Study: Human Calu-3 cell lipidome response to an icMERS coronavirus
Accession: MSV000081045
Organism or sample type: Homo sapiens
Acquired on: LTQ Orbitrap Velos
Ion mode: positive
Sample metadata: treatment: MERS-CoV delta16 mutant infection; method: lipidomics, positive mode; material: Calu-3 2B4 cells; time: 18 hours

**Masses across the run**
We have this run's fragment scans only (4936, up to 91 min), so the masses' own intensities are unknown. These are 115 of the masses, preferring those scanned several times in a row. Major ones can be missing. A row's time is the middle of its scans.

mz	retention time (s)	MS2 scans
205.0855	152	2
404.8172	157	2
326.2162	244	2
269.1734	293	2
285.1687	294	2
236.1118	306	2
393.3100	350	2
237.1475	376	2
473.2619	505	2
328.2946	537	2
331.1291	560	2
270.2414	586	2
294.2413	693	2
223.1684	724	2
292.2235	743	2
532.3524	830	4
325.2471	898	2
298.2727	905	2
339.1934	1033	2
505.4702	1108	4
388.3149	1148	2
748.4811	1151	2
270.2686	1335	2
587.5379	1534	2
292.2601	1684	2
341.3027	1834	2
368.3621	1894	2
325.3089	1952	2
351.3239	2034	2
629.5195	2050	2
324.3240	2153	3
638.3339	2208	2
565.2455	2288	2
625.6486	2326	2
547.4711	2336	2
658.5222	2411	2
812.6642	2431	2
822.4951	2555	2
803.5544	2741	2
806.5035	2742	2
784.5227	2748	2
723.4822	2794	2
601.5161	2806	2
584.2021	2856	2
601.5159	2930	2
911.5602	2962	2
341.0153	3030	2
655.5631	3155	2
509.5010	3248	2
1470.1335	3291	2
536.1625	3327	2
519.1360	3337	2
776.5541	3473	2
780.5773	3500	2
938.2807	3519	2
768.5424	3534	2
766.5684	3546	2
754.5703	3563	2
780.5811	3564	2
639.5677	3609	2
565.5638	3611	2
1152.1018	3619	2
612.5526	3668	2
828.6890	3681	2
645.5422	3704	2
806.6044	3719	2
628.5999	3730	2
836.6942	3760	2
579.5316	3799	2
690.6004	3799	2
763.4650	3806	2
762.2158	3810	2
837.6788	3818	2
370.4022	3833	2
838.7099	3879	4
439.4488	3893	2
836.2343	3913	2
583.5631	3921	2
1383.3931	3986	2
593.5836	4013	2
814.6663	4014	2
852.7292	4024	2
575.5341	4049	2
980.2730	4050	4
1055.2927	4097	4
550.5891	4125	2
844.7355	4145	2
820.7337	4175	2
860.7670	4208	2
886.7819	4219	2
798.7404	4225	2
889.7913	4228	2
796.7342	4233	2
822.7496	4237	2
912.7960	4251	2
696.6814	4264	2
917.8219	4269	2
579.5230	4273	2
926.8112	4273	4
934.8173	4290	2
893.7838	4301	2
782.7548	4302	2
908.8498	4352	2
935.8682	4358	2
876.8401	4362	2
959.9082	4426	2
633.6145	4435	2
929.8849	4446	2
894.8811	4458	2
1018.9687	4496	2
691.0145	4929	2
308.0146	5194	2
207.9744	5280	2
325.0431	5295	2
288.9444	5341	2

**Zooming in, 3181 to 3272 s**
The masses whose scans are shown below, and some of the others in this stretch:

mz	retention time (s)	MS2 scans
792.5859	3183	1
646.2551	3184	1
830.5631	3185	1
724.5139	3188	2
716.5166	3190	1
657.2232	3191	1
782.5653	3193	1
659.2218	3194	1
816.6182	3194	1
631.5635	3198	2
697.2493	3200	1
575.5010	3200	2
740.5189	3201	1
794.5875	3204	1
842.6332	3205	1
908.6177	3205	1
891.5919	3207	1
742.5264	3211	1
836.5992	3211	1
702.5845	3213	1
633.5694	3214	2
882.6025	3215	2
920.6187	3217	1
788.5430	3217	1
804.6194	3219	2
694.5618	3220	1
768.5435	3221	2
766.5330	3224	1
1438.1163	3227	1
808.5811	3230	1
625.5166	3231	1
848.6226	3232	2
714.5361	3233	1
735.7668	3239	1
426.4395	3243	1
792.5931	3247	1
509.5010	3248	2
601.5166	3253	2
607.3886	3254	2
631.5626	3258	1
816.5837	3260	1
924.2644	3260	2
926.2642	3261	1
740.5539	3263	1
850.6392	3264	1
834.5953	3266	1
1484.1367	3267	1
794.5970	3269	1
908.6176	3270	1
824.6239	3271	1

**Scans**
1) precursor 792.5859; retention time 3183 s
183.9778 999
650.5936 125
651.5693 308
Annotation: Best ion formula, uncertain: C46H83NO7P+.

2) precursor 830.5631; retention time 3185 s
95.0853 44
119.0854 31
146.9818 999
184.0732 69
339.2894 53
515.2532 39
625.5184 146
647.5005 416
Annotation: Likely formula C46H82NO8P ([M+Na]+, ion C46H82NNaO8P+). (p = 0.75). Class: Glycerophospholipids.
Peak formulas, by exact mass:
  339.2894 C21H39O3+
  146.9818 C2H5NaO4P+
  95.0853 C7H11+

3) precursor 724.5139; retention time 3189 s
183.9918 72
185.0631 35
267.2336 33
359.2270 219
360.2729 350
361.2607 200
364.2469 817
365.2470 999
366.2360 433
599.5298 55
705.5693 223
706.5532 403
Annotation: Best ion formula, uncertain: C41H73NO7P+. The selected precursor is its M+2 isotope peak. (p = 0.50)

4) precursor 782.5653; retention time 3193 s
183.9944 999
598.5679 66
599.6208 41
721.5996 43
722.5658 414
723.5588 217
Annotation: A weak lead: PC 36:4, C44H80NO8P, [M+H]+. (p = 0.59)

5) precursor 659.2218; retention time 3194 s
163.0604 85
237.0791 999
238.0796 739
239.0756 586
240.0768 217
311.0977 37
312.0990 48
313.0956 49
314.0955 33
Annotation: Candidate ion formulas, none certain: C23H39N4O18+ 0.15.

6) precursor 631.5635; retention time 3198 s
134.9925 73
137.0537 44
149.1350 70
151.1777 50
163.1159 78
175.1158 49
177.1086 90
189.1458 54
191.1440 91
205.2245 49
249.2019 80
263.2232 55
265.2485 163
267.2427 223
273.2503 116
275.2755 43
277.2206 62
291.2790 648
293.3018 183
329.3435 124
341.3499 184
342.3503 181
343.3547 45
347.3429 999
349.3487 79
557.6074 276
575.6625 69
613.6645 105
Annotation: Best ion formula, uncertain: C41H75O4+. Some main peaks are unassigned, so the spectrum may be mixed.

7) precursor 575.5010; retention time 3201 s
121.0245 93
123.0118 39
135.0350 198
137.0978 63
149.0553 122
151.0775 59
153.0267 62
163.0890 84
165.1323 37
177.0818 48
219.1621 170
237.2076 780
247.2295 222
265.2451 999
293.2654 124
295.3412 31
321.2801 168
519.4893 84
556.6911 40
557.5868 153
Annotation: Best ion formula, uncertain: C37H67O4+. This scan alone may not settle the call. Some main peaks are unassigned, so the spectrum may be mixed.

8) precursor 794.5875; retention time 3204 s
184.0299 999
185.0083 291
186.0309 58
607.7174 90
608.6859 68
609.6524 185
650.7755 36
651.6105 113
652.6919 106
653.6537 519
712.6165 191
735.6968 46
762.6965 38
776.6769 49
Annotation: Best ion formula, uncertain: C42H85NO10P+. This scan alone may not settle the call. (p = 0.72).
Peak formulas, by exact mass:
  609.6524 C41H85O2+
  186.0309 C7H9NO3P+
  185.0083 C7H5O6+

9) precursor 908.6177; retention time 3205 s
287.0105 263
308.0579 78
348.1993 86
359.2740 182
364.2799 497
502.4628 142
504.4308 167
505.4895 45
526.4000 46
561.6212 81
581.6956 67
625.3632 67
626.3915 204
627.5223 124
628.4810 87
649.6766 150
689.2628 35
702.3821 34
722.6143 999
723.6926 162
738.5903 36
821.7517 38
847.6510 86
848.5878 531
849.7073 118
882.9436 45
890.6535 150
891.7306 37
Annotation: Best ion formula, uncertain: C47H91NO13P+. This scan alone may not settle the call. (p = 0.78).
Peak formulas, by exact mass:
  722.6143 C40H84NO9+
  526.4000 C30H57NO4P+
  502.4628 C33H60NO2+
  359.2740 C27H35+
  287.0105 C14H8O5P+

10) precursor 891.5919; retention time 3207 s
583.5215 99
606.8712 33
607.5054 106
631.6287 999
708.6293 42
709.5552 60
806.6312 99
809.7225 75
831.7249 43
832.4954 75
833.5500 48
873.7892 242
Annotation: A weak lead: PI 38:2, C47H87O13P, [M+H]+. This scan alone may not settle the call. (p = 0.69).
Peak formulas, by exact mass:
  833.5500 C44H82O12P+
  709.5552 C42H78O6P+
  607.5054 C34H72O6P+
  583.5215 C36H72O3P+

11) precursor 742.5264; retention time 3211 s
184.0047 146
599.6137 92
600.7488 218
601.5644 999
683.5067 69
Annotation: Best ion formula, uncertain: C41H75NO8P+. The selected precursor is its M+2 isotope peak.

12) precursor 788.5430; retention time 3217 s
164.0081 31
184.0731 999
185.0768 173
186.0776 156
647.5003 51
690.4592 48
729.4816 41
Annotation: Likely the lipid PS 36:2 (C42H78NO10P, [M+H]+). (p = 0.90).
Peak formulas, by exact mass:
  647.5003 C36H72O7P+
  184.0731 C5H15NO4P+

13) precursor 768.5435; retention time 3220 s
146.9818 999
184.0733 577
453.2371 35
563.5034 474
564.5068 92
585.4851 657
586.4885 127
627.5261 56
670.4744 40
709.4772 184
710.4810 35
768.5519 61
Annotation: Best ion formula, uncertain: C41H80NNaO8P+. (p = 0.74). Class: Glycerophospholipids.
Peak formulas, by exact mass:
  768.5519 C41H80NNaO8P+ (precursor)
  709.4772 C38H71NaO8P+
  563.5034 C36H67O4+
  146.9818 C2H5NaO4P+

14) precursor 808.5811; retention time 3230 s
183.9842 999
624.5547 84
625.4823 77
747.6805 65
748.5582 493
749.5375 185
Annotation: Best ion formula, uncertain: C46H83NO8P+. This scan alone may not settle the call. Some main peaks are unassigned, so the spectrum may be mixed.

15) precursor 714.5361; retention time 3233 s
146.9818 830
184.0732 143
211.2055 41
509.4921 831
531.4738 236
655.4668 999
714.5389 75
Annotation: Likely the lipid PC O-30:0 (C38H78NO7P, [M+Na]+). (p = 0.89).
Peak formulas, by exact mass:
  714.5389 C38H78NNaO7P+ (precursor)
  655.4668 C35H69NaO7P+
  531.4738 C33H64NaO3+
  509.4921 C33H65O3+
  211.2055 C14H27O+
  146.9818 C2H5NaO4P+

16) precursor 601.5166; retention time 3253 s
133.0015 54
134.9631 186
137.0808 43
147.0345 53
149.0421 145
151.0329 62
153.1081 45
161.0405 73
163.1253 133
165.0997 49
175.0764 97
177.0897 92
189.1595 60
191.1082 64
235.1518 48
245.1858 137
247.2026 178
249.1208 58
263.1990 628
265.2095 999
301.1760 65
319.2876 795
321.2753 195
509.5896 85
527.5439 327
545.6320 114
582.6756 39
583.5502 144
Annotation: Best ion formula, uncertain: C39H69O4+. Some main peaks are unassigned, so the spectrum may be mixed.

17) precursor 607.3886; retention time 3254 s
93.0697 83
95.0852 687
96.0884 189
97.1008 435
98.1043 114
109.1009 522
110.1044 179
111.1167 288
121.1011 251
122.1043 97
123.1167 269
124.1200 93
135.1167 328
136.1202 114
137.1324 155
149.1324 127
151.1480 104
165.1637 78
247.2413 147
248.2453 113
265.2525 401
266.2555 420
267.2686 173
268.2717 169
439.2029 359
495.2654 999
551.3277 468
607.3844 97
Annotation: Likely formula C38H55O4P ([M+H]+, ion C38H56O4P+). (p = 0.79).
Ranked candidates for C38H55O4P [M+H]+:
  CC(C)(C)c1ccc(OP(=O)(Oc2ccc(C(C)(C)C)cc2C(C)(C)C)Oc2ccc(C(C)(C)C)cc2C(C)(C)C)cc1 (in silico): 0.15
  (2-tert-butylphenyl) bis(2,4-ditert-butylphenyl) phosphate, CC(C)(C)c1ccc(OP(=O)(Oc2ccccc2C(C)(C)C)Oc2ccc(C(C)(C)C)cc2C(C)(C)C)c(C(C)(C)C)c1: 0.06
  something else: 0.79
Peak formulas, by exact mass:
  607.3844 C38H56O4P+ (precursor)
  551.3277 C34H48O4P+
  495.2654 C30H40O4P+
  439.2029 C26H32O4P+
  267.2686 C18H35O+
  265.2525 C18H33O+
  247.2413 C18H31+
  165.1637 C12H21+
  151.1480 C11H19+
  149.1324 C11H17+
  137.1324 C10H17+
  135.1167 C10H15+
  123.1167 C9H15+
  121.1011 C9H13+
  111.1167 C8H15+
  109.1009 C8H13+
  97.1008 C7H13+
  95.0852 C7H11+
  93.0697 C7H9+

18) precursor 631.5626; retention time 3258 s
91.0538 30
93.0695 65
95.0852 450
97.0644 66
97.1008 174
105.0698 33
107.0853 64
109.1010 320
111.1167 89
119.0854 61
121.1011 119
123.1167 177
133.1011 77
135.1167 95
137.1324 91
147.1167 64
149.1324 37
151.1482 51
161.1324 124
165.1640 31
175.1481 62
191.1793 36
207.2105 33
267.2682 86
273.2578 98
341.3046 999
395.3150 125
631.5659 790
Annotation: Likely formula C41H76O5 ([M+H-H2O]+, ion C41H75O4+). (p = 0.91). Class: Glycerolipids.
Peak formulas, by exact mass:
  631.5659 C41H75O4+ (precursor)
  395.3150 C24H43O4+
  341.3046 C21H41O3+
  273.2578 C20H33+
  267.2682 C18H35O+
  175.1481 C13H19+
  161.1324 C12H17+
  151.1482 C11H19+
  147.1167 C11H15+
  137.1324 C10H17+
  135.1167 C10H15+
  133.1011 C10H13+
  123.1167 C9H15+
  121.1011 C9H13+
  119.0854 C9H11+
  111.1167 C8H15+
  109.1010 C8H13+
  107.0853 C8H11+
  97.1008 C7H13+
  97.0644 C6H9O+
  95.0852 C7H11+
  93.0695 C7H9+

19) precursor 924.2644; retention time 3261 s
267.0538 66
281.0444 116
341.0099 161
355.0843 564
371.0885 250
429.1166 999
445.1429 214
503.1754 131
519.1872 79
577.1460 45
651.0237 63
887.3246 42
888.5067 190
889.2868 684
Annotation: Likely siloxane background ion. This scan alone may not settle the call. (p = 0.93)

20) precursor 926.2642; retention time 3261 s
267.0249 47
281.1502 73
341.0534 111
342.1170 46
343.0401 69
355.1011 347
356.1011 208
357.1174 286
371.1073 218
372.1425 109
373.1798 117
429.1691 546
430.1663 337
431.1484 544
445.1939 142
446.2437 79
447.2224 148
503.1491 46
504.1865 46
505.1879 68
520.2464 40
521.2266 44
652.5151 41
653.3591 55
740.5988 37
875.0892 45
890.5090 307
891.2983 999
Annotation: Likely siloxane background ion. This scan alone may not settle the call. (p = 0.93)

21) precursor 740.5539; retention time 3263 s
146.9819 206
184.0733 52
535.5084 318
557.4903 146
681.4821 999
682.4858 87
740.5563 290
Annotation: A weak lead: PC O-32:1, C40H80NO7P, [M+Na]+. (p = 0.55).
Peak formulas, by exact mass:
  740.5563 C40H80NNaO7P+ (precursor)
  681.4821 C37H71NaO7P+
  535.5084 C35H67O3+
  146.9819 C2H5NaO4P+

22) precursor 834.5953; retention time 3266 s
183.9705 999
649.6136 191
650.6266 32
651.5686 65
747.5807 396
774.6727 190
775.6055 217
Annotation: Best ion formula, uncertain: C48H85NO8P+. This scan alone may not settle the call. Some main peaks are unassigned, so the spectrum may be mixed.

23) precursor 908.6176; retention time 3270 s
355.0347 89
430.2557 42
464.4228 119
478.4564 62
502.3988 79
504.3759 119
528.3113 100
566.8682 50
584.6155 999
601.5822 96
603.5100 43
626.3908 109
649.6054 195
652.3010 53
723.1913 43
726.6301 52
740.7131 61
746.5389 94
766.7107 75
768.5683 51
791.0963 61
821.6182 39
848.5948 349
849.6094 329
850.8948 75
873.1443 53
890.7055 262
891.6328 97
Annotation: Best ion formula, uncertain: C47H91NO13P+. This scan alone may not settle the call.

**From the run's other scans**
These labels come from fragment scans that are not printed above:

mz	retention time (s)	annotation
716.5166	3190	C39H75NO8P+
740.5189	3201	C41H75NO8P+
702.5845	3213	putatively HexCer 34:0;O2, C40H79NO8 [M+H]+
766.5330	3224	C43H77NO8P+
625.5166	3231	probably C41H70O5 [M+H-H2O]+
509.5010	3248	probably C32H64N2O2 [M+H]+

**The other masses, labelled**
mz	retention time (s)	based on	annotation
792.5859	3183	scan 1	tentatively C46H83NO7P+
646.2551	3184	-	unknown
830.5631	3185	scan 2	probably C46H82NO8P [M+Na]+
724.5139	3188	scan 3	perhaps an isotope peak of C41H73NO7P+
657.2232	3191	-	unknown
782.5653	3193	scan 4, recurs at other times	tentatively PC 36:4, C44H80NO8P [M+H]+ (perhaps background, or a peak's tail)
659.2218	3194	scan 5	unknown
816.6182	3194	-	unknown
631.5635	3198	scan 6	tentatively C41H75O4+ (the spectrum may be mixed)
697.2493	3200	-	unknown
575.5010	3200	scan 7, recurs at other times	tentatively C37H67O4+ (the spectrum may be mixed) (perhaps background, or a peak's tail)
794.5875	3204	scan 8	tentatively C42H85NO10P+
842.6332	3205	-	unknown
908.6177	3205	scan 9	tentatively C47H91NO13P+
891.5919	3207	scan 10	tentatively PI 38:2, C47H87O13P [M+H]+
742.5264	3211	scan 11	perhaps an isotope peak of C41H75NO8P+
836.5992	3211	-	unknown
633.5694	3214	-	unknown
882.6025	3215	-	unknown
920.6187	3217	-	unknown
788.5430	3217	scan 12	likely PS 36:2, C42H78NO10P [M+H]+
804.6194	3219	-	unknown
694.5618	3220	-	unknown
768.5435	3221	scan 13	tentatively C41H80NNaO8P+
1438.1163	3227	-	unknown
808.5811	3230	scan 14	tentatively C46H83NO8P+ (the spectrum may be mixed)
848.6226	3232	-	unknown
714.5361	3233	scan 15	likely PC O-30:0, C38H78NO7P [M+Na]+
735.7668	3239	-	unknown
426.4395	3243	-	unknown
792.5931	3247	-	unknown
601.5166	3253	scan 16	tentatively C39H69O4+ (the spectrum may be mixed)
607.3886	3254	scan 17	probably C38H55O4P [M+H]+
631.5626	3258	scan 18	probably C41H76O5 [M+H-H2O]+
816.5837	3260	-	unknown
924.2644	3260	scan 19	probably a siloxane background ion
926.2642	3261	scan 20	probably a siloxane background ion
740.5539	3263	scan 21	tentatively PC O-32:1, C40H80NO7P [M+Na]+
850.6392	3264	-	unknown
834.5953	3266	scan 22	tentatively C48H85NO8P+ (the spectrum may be mixed)
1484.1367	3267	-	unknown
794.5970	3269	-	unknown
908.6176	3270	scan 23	tentatively C47H91NO13P+
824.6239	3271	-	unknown